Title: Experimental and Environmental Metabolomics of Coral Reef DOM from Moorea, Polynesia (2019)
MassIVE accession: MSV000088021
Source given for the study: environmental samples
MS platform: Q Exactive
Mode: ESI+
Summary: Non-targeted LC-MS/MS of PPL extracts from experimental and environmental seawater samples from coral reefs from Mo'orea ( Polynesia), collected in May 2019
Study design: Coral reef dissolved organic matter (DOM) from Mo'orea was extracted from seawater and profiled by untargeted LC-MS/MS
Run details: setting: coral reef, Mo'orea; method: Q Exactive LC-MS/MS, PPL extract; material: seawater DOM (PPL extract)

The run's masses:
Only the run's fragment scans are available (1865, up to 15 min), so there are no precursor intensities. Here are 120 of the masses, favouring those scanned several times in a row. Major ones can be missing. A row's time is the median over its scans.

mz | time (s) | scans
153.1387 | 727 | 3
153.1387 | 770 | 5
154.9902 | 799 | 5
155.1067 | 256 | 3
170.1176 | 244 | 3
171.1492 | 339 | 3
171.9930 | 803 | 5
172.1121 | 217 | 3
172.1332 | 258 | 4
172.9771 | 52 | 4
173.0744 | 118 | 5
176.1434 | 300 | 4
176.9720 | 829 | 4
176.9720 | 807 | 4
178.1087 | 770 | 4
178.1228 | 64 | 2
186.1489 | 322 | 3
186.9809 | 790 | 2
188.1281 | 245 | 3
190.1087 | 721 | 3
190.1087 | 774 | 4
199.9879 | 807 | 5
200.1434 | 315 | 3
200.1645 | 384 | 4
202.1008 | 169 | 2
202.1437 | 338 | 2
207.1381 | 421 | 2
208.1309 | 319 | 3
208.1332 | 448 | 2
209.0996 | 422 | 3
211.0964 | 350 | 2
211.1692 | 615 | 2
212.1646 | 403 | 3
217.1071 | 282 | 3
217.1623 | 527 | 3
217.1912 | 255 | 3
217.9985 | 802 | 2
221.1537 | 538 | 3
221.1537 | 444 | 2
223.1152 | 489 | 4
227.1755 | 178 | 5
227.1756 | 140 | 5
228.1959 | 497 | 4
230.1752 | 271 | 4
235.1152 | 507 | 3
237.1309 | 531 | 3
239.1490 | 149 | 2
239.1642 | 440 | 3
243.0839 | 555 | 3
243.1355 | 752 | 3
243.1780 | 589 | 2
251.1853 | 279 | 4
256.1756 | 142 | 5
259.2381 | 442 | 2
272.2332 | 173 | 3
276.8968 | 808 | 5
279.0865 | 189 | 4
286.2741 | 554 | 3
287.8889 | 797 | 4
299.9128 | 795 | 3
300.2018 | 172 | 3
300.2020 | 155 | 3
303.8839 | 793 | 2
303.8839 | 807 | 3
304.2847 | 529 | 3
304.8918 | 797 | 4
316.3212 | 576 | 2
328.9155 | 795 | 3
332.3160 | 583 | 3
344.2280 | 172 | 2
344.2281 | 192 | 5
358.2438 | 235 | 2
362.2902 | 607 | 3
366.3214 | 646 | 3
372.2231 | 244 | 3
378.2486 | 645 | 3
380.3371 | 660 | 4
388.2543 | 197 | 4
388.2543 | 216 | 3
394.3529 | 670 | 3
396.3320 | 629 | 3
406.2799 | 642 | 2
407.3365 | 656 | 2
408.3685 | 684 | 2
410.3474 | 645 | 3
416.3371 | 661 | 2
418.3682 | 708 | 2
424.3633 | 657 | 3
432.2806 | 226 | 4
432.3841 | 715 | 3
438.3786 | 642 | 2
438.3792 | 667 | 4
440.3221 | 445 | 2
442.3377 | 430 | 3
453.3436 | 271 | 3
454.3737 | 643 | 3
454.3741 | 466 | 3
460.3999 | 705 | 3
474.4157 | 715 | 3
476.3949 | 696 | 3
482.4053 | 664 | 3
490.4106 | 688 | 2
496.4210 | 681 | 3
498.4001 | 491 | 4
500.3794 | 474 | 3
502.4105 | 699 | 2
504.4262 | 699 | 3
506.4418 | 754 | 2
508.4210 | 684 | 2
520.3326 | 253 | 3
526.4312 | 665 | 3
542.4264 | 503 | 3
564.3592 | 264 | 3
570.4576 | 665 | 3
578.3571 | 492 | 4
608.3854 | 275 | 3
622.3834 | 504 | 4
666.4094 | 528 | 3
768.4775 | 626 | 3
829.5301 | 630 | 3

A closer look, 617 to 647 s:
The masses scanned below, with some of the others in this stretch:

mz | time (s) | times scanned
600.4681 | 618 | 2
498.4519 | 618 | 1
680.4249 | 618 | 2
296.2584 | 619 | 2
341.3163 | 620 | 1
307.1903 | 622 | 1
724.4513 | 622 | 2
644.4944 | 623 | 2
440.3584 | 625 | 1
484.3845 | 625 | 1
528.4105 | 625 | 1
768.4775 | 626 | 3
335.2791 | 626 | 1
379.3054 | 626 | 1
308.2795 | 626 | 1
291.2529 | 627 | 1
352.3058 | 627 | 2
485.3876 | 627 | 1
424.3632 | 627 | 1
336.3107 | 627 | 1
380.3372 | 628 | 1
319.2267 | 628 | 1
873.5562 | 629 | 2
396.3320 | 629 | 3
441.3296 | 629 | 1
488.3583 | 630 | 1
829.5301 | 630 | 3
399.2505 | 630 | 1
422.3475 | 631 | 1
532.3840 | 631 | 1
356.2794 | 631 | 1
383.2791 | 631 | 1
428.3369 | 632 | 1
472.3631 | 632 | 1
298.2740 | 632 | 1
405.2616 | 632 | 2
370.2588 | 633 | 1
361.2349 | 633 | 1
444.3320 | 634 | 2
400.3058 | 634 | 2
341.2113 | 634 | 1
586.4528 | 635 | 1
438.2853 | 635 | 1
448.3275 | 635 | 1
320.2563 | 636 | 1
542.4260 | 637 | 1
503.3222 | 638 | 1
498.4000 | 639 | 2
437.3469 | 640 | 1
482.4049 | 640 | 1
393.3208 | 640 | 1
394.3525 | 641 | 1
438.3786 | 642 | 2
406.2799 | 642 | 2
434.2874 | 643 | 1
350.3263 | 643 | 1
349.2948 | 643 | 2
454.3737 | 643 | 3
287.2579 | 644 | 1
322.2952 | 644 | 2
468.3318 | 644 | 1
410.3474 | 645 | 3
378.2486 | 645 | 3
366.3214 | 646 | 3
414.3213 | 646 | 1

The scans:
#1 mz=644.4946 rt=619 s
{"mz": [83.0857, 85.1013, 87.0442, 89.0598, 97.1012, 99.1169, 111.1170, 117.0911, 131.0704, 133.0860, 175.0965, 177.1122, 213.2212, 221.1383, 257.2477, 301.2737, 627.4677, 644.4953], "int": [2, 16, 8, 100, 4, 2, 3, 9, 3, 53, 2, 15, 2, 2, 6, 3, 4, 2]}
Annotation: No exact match. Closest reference: Polidocanol, CCCCCCCCCCCCOCCOCCOCCOCCOCCOCCOCCOCCOCCO ([M+NH4]+ 600.4681), shifted by +44.0262 (+C2H4O). So [M+NH4]+ of C32H66O11. The scaffold is a hypothesis.
Assigned peaks: 83.0857 = C6H11+; 85.1013 = C6H13+; 87.0442 = C4H7O2+; 89.0598 = C4H9O2+; 97.1012 = C7H13+; 99.1169 = C7H15+; 111.1170 = C8H15+; 117.0911 = C6H13O2+; 131.0704 = C6H11O3+; 133.0860 = C6H13O3+; 175.0965 = C8H15O4+; 177.1122 = C8H17O4+; 213.2212 = C14H29O+; 221.1383 = C10H21O5+; 257.2477 = C16H33O2+; 301.2737 = C18H37O3+; 627.4677 = C32H67O11+ (NH3 lost); 644.4953 = precursor

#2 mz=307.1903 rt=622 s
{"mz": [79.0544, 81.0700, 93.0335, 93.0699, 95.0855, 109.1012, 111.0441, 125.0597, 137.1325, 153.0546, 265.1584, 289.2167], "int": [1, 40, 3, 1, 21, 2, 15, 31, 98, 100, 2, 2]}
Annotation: Ion C18H27O4+, likely [M+H]+ of C18H26O4; structure open. Estimated probability 0.95.
Assigned peaks: 81.0700 = C6H9+; 95.0855 = C7H11+; 111.0441 = C6H7O2+; 125.0597 = C7H9O2+; 137.1325 = C10H17+; 153.0546 = C8H9O3+

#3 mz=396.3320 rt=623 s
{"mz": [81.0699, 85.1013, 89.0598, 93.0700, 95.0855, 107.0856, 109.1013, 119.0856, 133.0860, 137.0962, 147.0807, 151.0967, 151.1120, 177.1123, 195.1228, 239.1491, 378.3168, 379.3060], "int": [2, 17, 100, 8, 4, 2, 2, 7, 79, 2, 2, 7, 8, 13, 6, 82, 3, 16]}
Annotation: Ion C20H46NO6+, likely [M+NH4]+ of C20H42O6; structure open. Estimated probability 0.94. Class: Organooxygen compounds.
Chance of each structure for C20H42O6 [M+NH4]+: 2-[2-[2-[2-(2-decoxyethoxy)ethoxy]ethoxy]ethoxy]ethanol, CCCCCCCCCCOCCOCCOCCOCCOCCO (0.52); CCCCC(C)CCCCOCCOCCOCCOCCOCCO (0.06); CCCCCCC(C)CCOCCOCCOCCOCCOCCO (0.05); CC(C)CCCCCCCOCCOCCOCCOCCOCCO (0.04); CCCCCC(C)CCCOCCOCCOCCOCCOCCO (0.04); something else (0.29)
Assigned peaks: 85.1013 = C6H13+; 89.0598 = C4H9O2+; 93.0700 = C7H9+; 119.0856 = C9H11+; 133.0860 = C6H13O3+; 151.0967 = C6H15O4+; 151.1120 = C10H15O+; 177.1123 = C8H17O4+; 195.1228 = C8H19O5+; 239.1491 = C10H23O6+; 379.3060 = C20H43O6+ (NH3 lost)

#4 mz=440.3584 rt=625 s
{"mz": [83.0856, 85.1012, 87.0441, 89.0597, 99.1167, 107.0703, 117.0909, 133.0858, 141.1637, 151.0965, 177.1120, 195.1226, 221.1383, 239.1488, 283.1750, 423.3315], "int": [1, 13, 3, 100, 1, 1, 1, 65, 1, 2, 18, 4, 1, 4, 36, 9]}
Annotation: Ion C22H50NO7+, likely [M+NH4]+ of C22H46O7; structure open. Estimated probability 0.98. Class: Organooxygen compounds.
Chance of each structure for C22H46O7 [M+NH4]+: CCCCCCCCCCOCCOCCOCCOCCOCCOCCO (0.45); CC(C)CCCCCCCOCCOCCOCCOCCOCCOCCO (0.06); something else (0.49)
Assigned peaks: 85.1012 = C6H13+; 89.0597 = C4H9O2+; 133.0858 = C6H13O3+; 177.1120 = C8H17O4+; 195.1226 = C8H19O5+; 283.1750 = C12H27O7+; 423.3315 = C22H47O7+ (NH3 lost)

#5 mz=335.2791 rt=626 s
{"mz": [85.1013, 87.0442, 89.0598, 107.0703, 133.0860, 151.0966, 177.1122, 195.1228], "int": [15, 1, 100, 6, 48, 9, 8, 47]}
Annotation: Ion formula C18H39O5+; adduct and structure open. Estimated probability 1.00. Class: Organooxygen compounds.
Assigned peaks: 85.1013 = C6H13+; 107.0703 = C4H11O3+; 151.0966 = C6H15O4+; 195.1228 = C8H19O5+

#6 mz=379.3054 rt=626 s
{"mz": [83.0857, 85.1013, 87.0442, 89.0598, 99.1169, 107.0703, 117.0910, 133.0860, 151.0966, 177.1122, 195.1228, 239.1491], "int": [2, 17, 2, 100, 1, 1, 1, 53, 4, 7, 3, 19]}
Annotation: Appears at about the same time as scan 3, and the two masses fit one molecule, C20H42O6, as [M+NH4]+ there and [M+H]+ here. The ion is then C20H43O6+.
Assigned peaks: 85.1013 = C6H13+; 89.0598 = C4H9O2+; 133.0860 = C6H13O3+; 151.0966 = C6H15O4+; 177.1122 = C8H17O4+; 239.1491 = C10H23O6+

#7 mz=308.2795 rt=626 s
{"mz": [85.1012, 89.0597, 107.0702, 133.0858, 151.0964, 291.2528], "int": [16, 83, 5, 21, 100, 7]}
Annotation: Tentatively 2-[2-(2-decoxyethoxy)ethoxy]ethanol, CCCCCCCCCCOCCOCCOCCO or a related isomer (C16H34O4, [M+NH4]+). Estimated probability 0.56. Class: Organooxygen compounds.
Assigned peaks: 85.1012 = C6H13+; 107.0702 = C4H11O3+; 151.0964 = C6H15O4+; 291.2528 = C16H35O4+ (NH3 lost)

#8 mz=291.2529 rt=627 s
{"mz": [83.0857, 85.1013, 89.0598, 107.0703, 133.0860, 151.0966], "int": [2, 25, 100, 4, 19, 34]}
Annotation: Comes out with scan 7, and together they fit one molecule, C16H34O4, as [M+NH4]+ there and [M+H]+ here. The ion is then C16H35O4+.
Assigned peaks: 85.1013 = C6H13+; 107.0703 = C4H11O3+; 151.0966 = C6H15O4+

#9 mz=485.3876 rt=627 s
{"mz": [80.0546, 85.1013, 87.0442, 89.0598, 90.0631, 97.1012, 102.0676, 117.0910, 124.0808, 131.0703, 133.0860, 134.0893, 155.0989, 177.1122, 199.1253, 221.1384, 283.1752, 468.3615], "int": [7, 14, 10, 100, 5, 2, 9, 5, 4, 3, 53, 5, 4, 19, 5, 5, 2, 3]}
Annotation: Ion C24H54NO8+, likely [M+NH4]+ of C24H50O8; structure open. The selected precursor is its M+1 isotope peak. Estimated probability 0.76.

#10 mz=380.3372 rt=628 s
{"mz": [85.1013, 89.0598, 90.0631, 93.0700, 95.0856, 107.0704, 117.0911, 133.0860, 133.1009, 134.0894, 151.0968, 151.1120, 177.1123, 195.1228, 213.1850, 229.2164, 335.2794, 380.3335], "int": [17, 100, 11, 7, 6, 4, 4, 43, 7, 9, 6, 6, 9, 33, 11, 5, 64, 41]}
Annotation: 3,6,9,12-Tetraoxatetracosan-1-ol, CCCCCCCCCCCCOCCOCCOCCOCCO or a close isomer (C20H42O5, [M+NH4]+). Estimated probability 0.90. Class: Organooxygen compounds.
Chance of each structure for C20H42O5 [M+NH4]+: 3,6,9,12-Tetraoxatetracosan-1-ol, CCCCCCCCCCCCOCCOCCOCCOCCO (0.28); something else (0.72)
Assigned peaks: 85.1013 = C6H13+; 93.0700 = C7H9+; 95.0856 = C7H11+; 107.0704 = C4H11O3+; 117.0911 = C6H13O2+; 133.1009 = C10H13+; 151.0968 = C6H15O4+; 151.1120 = C10H15O+; 195.1228 = C8H19O5+; 335.2794 = C18H39O5+ (C2H7N lost); 380.3335 = precursor

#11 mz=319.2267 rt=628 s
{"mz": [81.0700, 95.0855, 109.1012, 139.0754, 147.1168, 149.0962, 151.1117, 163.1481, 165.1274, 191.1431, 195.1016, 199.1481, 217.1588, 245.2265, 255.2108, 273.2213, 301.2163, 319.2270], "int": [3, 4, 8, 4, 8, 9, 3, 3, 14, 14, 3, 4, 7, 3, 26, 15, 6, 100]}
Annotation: Ion C20H31O3+, likely [M+H]+ of C20H30O3; structure open. Estimated probability 0.95. Class: Prenol lipids.
Assigned peaks: 81.0700 = C6H9+; 95.0855 = C7H11+; 109.1012 = C8H13+; 139.0754 = C8H11O2+; 147.1168 = C11H15+; 149.0962 = C10H13O+; 151.1117 = C10H15O+; 163.1481 = C12H19+; 165.1274 = C11H17O+; 191.1431 = C13H19O+; 195.1016 = C11H15O3+; 199.1481 = C15H19+; 217.1588 = C15H21O+; 245.2265 = C18H29+ (C2H2O3 lost); 255.2108 = C19H27+ (CH2O2 + H2O lost); 273.2213 = C19H29O+ (CH2O2 lost); 301.2163 = C20H29O2+ (H2O lost); 319.2270 = precursor

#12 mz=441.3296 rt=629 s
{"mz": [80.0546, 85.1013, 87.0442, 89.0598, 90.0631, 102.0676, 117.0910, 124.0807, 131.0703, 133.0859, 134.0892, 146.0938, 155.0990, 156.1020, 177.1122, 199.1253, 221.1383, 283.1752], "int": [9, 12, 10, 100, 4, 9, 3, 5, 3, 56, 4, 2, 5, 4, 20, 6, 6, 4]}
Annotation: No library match. Formula: undetermined. By mass alone: 133.0859 C6H13O3+, 89.0598 C4H9O2+, 87.0442 C4H7O2+, 85.1013 C6H13+.

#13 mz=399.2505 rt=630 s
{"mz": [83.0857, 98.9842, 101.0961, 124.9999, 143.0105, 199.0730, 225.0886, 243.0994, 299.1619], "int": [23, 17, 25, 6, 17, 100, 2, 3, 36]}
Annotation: Level 2: Tri(butoxyethyl)phosphate | C18H39O7P | [M+H]+ | CCCCOCCOP(=O)(OCCOCCCC)OCCOCCCC Stereochemistry is not determined. Belongs to Organic acids and derivatives / Organic phosphoric acids and derivatives.
Assigned peaks: 83.0857 = C6H11+; 98.9842 = H4O4P+; 101.0961 = C6H13O+; 124.9999 = C2H6O4P+; 143.0105 = C2H8O5P+; 199.0730 = C6H16O5P+; 225.0886 = C8H18O5P+; 243.0994 = C8H20O6P+; 299.1619 = C12H28O6P+

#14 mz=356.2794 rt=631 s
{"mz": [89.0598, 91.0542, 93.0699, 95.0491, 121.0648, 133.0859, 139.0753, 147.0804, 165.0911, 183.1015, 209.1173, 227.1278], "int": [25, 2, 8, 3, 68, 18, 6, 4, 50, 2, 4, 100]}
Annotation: Ion formula C20H38NO4+; adduct and structure open. Estimated probability 1.00. Class: Benzene and substituted derivatives.
Assigned peaks: 93.0699 = C7H9+; 121.0648 = C8H9O+; 139.0753 = C8H11O2+; 147.0804 = C10H11O+; 165.0911 = C10H13O2+; 227.1278 = C12H19O4+

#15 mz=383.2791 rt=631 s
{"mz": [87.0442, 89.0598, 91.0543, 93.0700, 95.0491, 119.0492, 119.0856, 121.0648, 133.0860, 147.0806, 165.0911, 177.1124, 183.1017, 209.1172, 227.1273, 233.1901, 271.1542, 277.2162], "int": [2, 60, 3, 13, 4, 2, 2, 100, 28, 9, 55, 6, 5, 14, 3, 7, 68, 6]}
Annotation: Ion formula C22H39O5+; adduct and structure open. Estimated probability 1.00. Class: Benzene and substituted derivatives. Possibly formed in the source.
Assigned peaks: 93.0700 = C7H9+; 121.0648 = C8H9O+; 147.0806 = C10H11O+; 165.0911 = C10H13O2+; 183.1017 = C10H15O3+; 209.1172 = C12H17O3+; 233.1901 = C16H25O+; 271.1542 = C14H23O5+; 277.2162 = C18H29O2+

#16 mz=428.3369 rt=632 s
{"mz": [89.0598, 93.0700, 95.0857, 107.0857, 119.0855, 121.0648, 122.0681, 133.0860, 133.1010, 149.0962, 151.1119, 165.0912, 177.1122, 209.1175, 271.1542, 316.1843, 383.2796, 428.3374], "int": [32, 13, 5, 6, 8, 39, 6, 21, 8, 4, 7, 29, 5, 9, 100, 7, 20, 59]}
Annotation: Ion C24H46NO5+, likely [M+NH4]+ of C24H42O5; structure open. Estimated probability 0.94. Class: Benzene and substituted derivatives.
Assigned peaks: 93.0700 = C7H9+; 95.0857 = C7H11+; 107.0857 = C8H11+; 119.0855 = C9H11+; 121.0648 = C8H9O+; 133.1010 = C10H13+; 149.0962 = C10H13O+; 151.1119 = C10H15O+; 165.0912 = C10H13O2+; 209.1175 = C12H17O3+; 271.1542 = C14H23O5+; 383.2796 = C22H39O5+ (C2H7N lost); 428.3374 = precursor

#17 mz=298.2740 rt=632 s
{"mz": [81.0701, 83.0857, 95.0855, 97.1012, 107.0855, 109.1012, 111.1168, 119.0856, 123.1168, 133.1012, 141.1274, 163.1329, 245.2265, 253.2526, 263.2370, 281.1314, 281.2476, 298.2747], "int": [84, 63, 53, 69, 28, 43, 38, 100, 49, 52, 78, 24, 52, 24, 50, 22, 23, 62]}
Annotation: Ion formula C18H36NO2+; adduct and structure open. Estimated probability 1.00. Class: Fatty Acyls.
Assigned peaks: 81.0701 = C6H9+; 83.0857 = C6H11+; 95.0855 = C7H11+; 97.1012 = C7H13+; 107.0855 = C8H11+; 109.1012 = C8H13+; 111.1168 = C8H15+; 119.0856 = C9H11+; 123.1168 = C9H15+; 133.1012 = C10H13+; 141.1274 = C9H17O+; 245.2265 = C18H29+ (2 H2O + NH3 lost); 253.2526 = C17H33O+ (CH3NO lost); 263.2370 = C18H31O+ (H2O + NH3 lost); 281.2476 = C18H33O2+ (NH3 lost); 298.2747 = precursor

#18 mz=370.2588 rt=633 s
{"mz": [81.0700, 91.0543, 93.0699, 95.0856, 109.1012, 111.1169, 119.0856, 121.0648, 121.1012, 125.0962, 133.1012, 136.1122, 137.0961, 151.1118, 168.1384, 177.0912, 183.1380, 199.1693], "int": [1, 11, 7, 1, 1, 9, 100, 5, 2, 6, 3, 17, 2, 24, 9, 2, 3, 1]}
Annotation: Ion formula C20H36NO5+; adduct and structure open. Estimated probability 0.97.
Assigned peaks: 91.0543 = C7H7+; 93.0699 = C7H9+; 111.1169 = C8H15+; 119.0856 = C9H11+; 121.0648 = C8H9O+; 125.0962 = C8H13O+; 151.1118 = C10H15O+; 168.1384 = C10H18NO+

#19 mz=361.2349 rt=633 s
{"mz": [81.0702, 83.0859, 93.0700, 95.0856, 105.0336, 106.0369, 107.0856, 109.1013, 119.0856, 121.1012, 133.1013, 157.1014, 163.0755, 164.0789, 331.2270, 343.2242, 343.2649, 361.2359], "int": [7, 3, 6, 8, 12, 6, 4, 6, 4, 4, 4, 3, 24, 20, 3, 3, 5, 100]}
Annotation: Ion C20H34NaO4+, likely [M+Na]+ of C20H34O4; structure open. This ion alone may not settle the call. Estimated probability 0.74.
Assigned peaks: 81.0702 = C6H9+; 83.0859 = C6H11+; 93.0700 = C7H9+; 95.0856 = C7H11+; 105.0336 = C7H5O+; 107.0856 = C8H11+; 109.1013 = C8H13+; 119.0856 = C9H11+; 121.1012 = C9H13+; 133.1013 = C10H13+; 157.1014 = C12H13+; 163.0755 = C10H11O2+; 343.2242 = C20H32NaO3+ (H2O lost); 361.2359 = precursor

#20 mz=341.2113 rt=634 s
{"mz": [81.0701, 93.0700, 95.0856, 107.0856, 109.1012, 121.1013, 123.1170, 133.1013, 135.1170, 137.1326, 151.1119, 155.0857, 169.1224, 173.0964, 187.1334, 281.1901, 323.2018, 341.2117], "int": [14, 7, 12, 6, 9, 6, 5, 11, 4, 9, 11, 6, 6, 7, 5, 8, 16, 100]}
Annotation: Ion formula C22H29O3+; adduct and structure open. Estimated probability 0.98.
Assigned peaks: 81.0701 = C6H9+; 93.0700 = C7H9+; 95.0856 = C7H11+; 107.0856 = C8H11+; 109.1012 = C8H13+; 121.1013 = C9H13+; 123.1170 = C9H15+; 133.1013 = C10H13+; 135.1170 = C10H15+; 137.1326 = C10H17+; 151.1119 = C10H15O+; 155.0857 = C12H11+; 169.1224 = C10H17O2+; 173.0964 = C12H13O+; 187.1334 = C10H19O3+; 281.1901 = C20H25O+ (C2H4O2 lost); 341.2117 = precursor

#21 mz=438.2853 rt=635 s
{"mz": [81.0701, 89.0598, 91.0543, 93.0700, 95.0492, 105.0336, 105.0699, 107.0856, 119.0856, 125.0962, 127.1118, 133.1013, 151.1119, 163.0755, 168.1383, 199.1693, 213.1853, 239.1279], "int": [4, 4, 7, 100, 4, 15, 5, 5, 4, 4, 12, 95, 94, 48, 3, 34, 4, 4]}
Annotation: Ion formula C24H40NO6+; adduct and structure open. Estimated probability 1.00.
Assigned peaks: 91.0543 = C7H7+; 93.0700 = C7H9+; 105.0336 = C7H5O+; 105.0699 = C8H9+; 107.0856 = C8H11+; 125.0962 = C8H13O+; 127.1118 = C8H15O+; 133.1013 = C10H13+; 151.1119 = C10H15O+; 163.0755 = C10H11O2+; 199.1693 = C12H23O2+; 213.1853 = C13H25O2+; 239.1279 = C13H19O4+

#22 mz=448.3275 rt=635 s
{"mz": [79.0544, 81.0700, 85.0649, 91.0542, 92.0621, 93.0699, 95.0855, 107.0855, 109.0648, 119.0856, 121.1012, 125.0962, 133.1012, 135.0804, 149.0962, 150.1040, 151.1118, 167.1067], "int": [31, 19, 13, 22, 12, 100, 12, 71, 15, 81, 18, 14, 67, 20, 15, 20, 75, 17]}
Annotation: Ion C23H46NO7+, likely [M+NH4]+ of C23H42O7; structure open. This scan alone may not settle the call. Estimated probability 0.89.
Assigned peaks: 79.0544 = C6H7+; 81.0700 = C6H9+; 85.0649 = C5H9O+; 91.0542 = C7H7+; 92.0621 = C7H8+•; 93.0699 = C7H9+; 95.0855 = C7H11+; 107.0855 = C8H11+; 109.0648 = C7H9O+; 119.0856 = C9H11+; 121.1012 = C9H13+; 125.0962 = C8H13O+; 133.1012 = C10H13+; 135.0804 = C9H11O+; 149.0962 = C10H13O+; 150.1040 = C10H14O+•; 151.1118 = C10H15O+; 167.1067 = C10H15O2+

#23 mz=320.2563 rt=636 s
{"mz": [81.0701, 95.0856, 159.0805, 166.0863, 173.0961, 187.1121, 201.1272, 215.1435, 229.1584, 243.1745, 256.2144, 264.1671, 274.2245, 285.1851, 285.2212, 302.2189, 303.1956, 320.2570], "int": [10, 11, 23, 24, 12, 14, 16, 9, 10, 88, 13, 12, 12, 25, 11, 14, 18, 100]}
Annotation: Ion formula C18H35NNaO2+; adduct and structure open. This ion alone may not settle the call.

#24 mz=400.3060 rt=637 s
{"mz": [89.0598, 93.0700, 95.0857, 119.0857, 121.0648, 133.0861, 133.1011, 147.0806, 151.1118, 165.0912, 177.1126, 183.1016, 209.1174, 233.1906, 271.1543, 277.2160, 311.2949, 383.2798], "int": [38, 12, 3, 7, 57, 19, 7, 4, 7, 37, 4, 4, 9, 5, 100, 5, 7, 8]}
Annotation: Ion formula C22H42NO5+; adduct and structure open. Estimated probability 1.00.
Assigned peaks: 93.0700 = C7H9+; 119.0857 = C9H11+; 121.0648 = C8H9O+; 133.1011 = C10H13+; 147.0806 = C10H11O+; 151.1118 = C10H15O+; 165.0912 = C10H13O2+; 209.1174 = C12H17O3+; 271.1543 = C14H23O5+; 311.2949 = C20H39O2+ (C2H3NO3 lost); 383.2798 = C22H39O5+ (NH3 lost)

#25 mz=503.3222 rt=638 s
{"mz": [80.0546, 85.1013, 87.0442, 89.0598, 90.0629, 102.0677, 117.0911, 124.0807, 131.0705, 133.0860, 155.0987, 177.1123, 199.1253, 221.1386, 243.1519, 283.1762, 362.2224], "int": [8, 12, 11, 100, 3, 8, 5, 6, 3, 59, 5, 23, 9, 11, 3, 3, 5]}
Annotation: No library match. Formula: undetermined. By mass alone: 133.0860 C6H13O3+, 89.0598 C4H9O2+, 87.0442 C4H7O2+, 85.1013 C6H13+.

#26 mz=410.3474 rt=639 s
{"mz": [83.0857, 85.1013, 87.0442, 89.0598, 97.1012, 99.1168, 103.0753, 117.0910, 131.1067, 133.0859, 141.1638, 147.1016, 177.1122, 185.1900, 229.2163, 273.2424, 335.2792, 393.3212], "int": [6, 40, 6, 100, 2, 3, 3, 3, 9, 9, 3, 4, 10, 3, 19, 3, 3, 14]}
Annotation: Tentatively 2-[2-[2-[2-(2-undecoxyethoxy)ethoxy]ethoxy]ethoxy]ethanol, CCCCCCCCCCCOCCOCCOCCOCCOCCO or a related isomer (C21H44O6, [M+NH4]+). Estimated probability 0.51. Class: Organooxygen compounds.
Assigned peaks: 83.0857 = C6H11+; 85.1013 = C6H13+; 87.0442 = C4H7O2+; 131.1067 = C7H15O2+; 393.3212 = C21H45O6+ (NH3 lost)

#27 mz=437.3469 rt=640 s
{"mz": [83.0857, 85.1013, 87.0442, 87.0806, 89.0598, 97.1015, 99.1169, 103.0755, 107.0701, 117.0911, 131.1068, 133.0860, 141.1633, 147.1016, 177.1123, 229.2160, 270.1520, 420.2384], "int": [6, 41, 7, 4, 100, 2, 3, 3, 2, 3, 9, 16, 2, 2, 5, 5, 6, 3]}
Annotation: Ion formula C23H49O7+; adduct and structure open. Estimated probability 1.00. Class: Organooxygen compounds.
Assigned peaks: 83.0857 = C6H11+; 85.1013 = C6H13+; 87.0442 = C4H7O2+; 89.0598 = C4H9O2+; 131.1068 = C7H15O2+; 133.0860 = C6H13O3+; 177.1123 = C8H17O4+; 229.2160 = C14H29O2+

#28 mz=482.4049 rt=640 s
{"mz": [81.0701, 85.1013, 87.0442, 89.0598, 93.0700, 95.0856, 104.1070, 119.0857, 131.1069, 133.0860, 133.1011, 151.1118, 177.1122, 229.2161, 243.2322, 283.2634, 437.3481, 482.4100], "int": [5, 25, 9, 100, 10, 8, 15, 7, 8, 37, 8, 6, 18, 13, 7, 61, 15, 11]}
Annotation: Tentative composition C25H56NO7+. This scan alone may not settle the call. Estimated probability 0.74.
Chance of each structure for C25H52O7 [M+NH4]+: CCCCCCCCCCCCCOCCOCCOCCOCCOCCOCCO (0.22); something else (0.78)
Assigned peaks: 81.0701 = C6H9+; 85.1013 = C6H13+; 87.0442 = C4H7O2+; 93.0700 = C7H9+; 95.0856 = C7H11+; 119.0857 = C9H11+; 131.1069 = C7H15O2+; 133.1011 = C10H13+; 151.1118 = C10H15O+; 229.2161 = C14H29O2+; 243.2322 = C15H31O2+; 437.3481 = C23H49O7+ (C2H7N lost); 482.4100 = precursor

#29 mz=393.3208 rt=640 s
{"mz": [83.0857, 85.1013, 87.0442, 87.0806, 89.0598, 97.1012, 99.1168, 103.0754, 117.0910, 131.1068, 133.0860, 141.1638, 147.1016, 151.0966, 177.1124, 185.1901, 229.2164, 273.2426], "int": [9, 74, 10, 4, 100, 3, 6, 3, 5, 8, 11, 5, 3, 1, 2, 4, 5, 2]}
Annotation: Appears at about the same time as scan 26, and together they fit one molecule, C21H44O6, as [M+NH4]+ there and [M+H]+ here. So this ion is probably C21H45O6+.
Assigned peaks: 83.0857 = C6H11+; 85.1013 = C6H13+; 87.0442 = C4H7O2+; 99.1168 = C7H15+; 117.0910 = C6H13O2+; 131.1068 = C7H15O2+; 141.1638 = C10H21+; 229.2164 = C14H29O2+

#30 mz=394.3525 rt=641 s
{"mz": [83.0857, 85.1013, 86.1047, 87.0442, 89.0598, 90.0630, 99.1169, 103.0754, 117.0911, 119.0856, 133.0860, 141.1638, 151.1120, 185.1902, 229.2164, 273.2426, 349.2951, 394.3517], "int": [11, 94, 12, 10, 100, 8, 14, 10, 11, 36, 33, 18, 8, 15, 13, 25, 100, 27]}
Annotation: Ion C21H48NO5+, likely [M+NH4]+ of C21H44O5; structure open. This scan alone may not settle the call. Estimated probability 0.84.
Assigned peaks: 83.0857 = C6H11+; 85.1013 = C6H13+; 87.0442 = C4H7O2+; 99.1169 = C7H15+; 103.0754 = C5H11O2+; 117.0911 = C6H13O2+; 119.0856 = C9H11+; 141.1638 = C10H21+; 151.1120 = C10H15O+; 185.1902 = C12H25O+; 349.2951 = C19H41O5+ (C2H7N lost); 394.3517 = precursor

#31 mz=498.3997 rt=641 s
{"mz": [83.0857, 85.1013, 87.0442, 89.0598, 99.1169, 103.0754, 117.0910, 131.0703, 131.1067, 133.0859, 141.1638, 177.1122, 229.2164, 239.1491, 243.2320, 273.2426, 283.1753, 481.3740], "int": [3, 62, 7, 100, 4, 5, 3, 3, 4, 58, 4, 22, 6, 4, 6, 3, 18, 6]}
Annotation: Tentatively CCCCCCCCCCCOCCOCCOCCOCCOCCOCCOCCO or a related isomer (C25H52O8, [M+NH4]+). Estimated probability 0.50. Class: Organooxygen compounds.
Assigned peaks: 85.1013 = C6H13+; 87.0442 = C4H7O2+; 89.0598 = C4H9O2+; 99.1169 = C7H15+; 103.0754 = C5H11O2+; 133.0859 = C6H13O3+; 141.1638 = C10H21+; 177.1122 = C8H17O4+; 229.2164 = C14H29O2+; 239.1491 = C10H23O6+; 243.2320 = C15H31O2+; 283.1753 = C12H27O7+; 481.3740 = C25H53O8+ (NH3 lost)

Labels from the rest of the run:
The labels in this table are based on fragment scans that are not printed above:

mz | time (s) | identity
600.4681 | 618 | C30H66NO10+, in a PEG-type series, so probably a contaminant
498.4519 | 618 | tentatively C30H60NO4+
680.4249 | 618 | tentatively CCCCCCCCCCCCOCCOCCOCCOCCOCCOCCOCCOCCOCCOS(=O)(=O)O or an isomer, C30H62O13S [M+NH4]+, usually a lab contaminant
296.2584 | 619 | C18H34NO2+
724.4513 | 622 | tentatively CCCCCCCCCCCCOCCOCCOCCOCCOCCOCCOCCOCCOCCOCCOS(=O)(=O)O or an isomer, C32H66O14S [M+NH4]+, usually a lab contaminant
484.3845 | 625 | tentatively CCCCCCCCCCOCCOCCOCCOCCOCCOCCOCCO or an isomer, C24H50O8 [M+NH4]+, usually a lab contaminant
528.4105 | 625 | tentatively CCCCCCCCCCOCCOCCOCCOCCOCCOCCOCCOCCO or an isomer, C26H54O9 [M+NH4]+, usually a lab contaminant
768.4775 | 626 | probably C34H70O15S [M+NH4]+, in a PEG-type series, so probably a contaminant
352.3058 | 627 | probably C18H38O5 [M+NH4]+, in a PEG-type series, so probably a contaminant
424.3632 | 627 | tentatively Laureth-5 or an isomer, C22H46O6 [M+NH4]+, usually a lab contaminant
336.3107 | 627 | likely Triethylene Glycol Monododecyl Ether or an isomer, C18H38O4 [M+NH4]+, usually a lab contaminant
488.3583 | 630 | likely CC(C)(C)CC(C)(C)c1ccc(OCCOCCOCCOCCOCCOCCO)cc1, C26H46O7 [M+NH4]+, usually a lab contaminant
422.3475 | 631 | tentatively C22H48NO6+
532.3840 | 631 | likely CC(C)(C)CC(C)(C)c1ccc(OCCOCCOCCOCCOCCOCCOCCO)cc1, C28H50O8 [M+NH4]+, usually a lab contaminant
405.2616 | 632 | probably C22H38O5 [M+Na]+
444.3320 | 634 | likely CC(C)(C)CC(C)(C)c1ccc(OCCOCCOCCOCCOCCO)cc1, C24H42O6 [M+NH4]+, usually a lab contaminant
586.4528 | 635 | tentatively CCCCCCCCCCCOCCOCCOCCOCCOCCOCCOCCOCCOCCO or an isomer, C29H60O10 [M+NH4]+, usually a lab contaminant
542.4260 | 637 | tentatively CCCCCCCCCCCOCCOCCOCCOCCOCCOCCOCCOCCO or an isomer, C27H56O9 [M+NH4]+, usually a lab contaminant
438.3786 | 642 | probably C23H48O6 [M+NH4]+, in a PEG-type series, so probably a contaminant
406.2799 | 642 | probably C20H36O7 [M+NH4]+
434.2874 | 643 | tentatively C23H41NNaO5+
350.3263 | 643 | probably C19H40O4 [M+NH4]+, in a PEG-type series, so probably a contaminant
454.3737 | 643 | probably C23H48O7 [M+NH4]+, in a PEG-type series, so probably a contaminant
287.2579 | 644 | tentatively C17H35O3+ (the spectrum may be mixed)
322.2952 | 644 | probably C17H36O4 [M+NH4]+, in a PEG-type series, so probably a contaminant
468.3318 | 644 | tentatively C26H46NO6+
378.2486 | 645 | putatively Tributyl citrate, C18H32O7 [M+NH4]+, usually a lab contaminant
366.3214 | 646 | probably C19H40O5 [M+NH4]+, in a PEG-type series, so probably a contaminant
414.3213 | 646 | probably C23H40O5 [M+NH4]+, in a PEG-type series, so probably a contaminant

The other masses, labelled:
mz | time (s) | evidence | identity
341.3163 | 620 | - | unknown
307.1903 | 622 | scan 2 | probably C18H26O4 [M+H]+
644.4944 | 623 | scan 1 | probably C32H66O11 [M+NH4]+, in a PEG-type series, so probably a contaminant
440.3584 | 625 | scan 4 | probably C22H46O7 [M+NH4]+, in a PEG-type series, so probably a contaminant
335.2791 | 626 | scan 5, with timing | probably [M+H]+ of the molecule that gives 352.3058 (C18H38O5), in a PEG-type series, so probably a contaminant
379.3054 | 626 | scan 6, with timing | probably [M+H]+ of the molecule that gives 396.3320 (C20H42O6), in a PEG-type series, so probably a contaminant
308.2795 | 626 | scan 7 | tentatively 2-[2-(2-decoxyethoxy)ethoxy]ethanol or an isomer, C16H34O4 [M+NH4]+, usually a lab contaminant
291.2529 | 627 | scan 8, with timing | probably [M+H]+ of the molecule that gives 308.2795 (tentatively 2-[2-(2-decoxyethoxy)ethoxy]ethanol or an isomer), usually a lab contaminant
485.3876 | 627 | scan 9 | perhaps an isotope peak of C24H54NO8+
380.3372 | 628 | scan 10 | 3,6,9,12-Tetraoxatetracosan-1-ol or an isomer, C20H42O5 [M+NH4]+, usually a lab contaminant
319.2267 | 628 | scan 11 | probably C20H30O3 [M+H]+
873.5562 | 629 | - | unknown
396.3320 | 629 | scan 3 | probably C20H42O6 [M+NH4]+, in a PEG-type series, so probably a contaminant
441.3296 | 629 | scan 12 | unknown
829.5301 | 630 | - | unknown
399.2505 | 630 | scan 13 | putatively Tri(butoxyethyl)phosphate, C18H39O7P [M+H]+, usually a lab contaminant
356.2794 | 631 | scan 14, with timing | probably [M+NH4]+ of the molecule that gives 361.2349 (C20H34O4)
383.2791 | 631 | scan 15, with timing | probably [M+H]+ of the molecule that gives 405.2616 (C22H38O5)
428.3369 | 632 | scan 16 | probably C24H42O5 [M+NH4]+
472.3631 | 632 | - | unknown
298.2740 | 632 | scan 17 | C18H36NO2+
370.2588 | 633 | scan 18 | C20H36NO5+
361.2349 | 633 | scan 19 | probably C20H34O4 [M+Na]+
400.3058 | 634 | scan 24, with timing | probably [M+NH4]+ of the molecule that gives 405.2616 (C22H38O5)
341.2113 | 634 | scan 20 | C22H29O3+
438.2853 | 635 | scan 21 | C24H40NO6+
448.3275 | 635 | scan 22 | probably C23H42O7 [M+NH4]+
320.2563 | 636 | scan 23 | probably C18H35NNaO2+
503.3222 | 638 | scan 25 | unknown
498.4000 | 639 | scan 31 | tentatively CCCCCCCCCCCOCCOCCOCCOCCOCCOCCOCCO or an isomer, C25H52O8 [M+NH4]+, usually a lab contaminant
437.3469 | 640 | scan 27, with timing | probably [M+H]+ of the molecule that gives 454.3737 (C23H48O7), in a PEG-type series, so probably a contaminant
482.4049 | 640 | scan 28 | tentatively C25H56NO7+, in a PEG-type series, so probably a contaminant
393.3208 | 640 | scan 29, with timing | probably [M+H]+ of the molecule that gives 410.3474 (C21H44O6), usually a lab contaminant
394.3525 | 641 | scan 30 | probably C21H44O5 [M+NH4]+, in a PEG-type series, so probably a contaminant
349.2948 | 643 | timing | probably [M+H]+ of the molecule that gives 366.3214 (C19H40O5), in a PEG-type series, so probably a contaminant
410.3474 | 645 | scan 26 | tentatively 2-[2-[2-[2-(2-undecoxyethoxy)ethoxy]ethoxy]ethoxy]ethanol or an isomer, C21H44O6 [M+NH4]+, usually a lab contaminant

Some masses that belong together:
- At 626 s, 2 masses probably come from one molecule, tentatively 2-[2-(2-decoxyethoxy)ethoxy]ethanol or an isomer (C16H34O4), usually a lab contaminant: 308.2795 [M+NH4]+ and 291.2529 [M+H]+.
- At 627 s, 2 masses probably come from one molecule, C18H38O5, in a PEG-type series, so probably a contaminant: 352.3058 [M+NH4]+ and 335.2791 [M+H]+.
- At 629 s, 2 masses probably come from one molecule, C20H42O6, in a PEG-type series, so probably a contaminant: 396.3320 [M+NH4]+ and 379.3054 [M+H]+.
- At 632 s, 3 masses probably come from one molecule, C22H38O5: 405.2616 [M+Na]+, 383.2791 [M+H]+ and 400.3058 [M+NH4]+.
- At 633 s, 2 masses probably come from one molecule, C20H34O4: 361.2349 [M+Na]+ and 356.2794 [M+NH4]+.
- At 643 s, 2 masses probably come from one molecule, C23H48O7, in a PEG-type series, so probably a contaminant: 454.3737 [M+NH4]+ and 437.3469 [M+H]+.
- At 645 s, 2 masses probably come from one molecule, tentatively 2-[2-[2-[2-(2-undecoxyethoxy)ethoxy]ethoxy]ethoxy]ethanol or an isomer (C21H44O6), usually a lab contaminant: 410.3474 [M+NH4]+ and 393.3208 [M+H]+.
- At 646 s, 2 masses probably come from one molecule, C19H40O5, in a PEG-type series, so probably a contaminant: 366.3214 [M+NH4]+ and 349.2948 [M+H]+.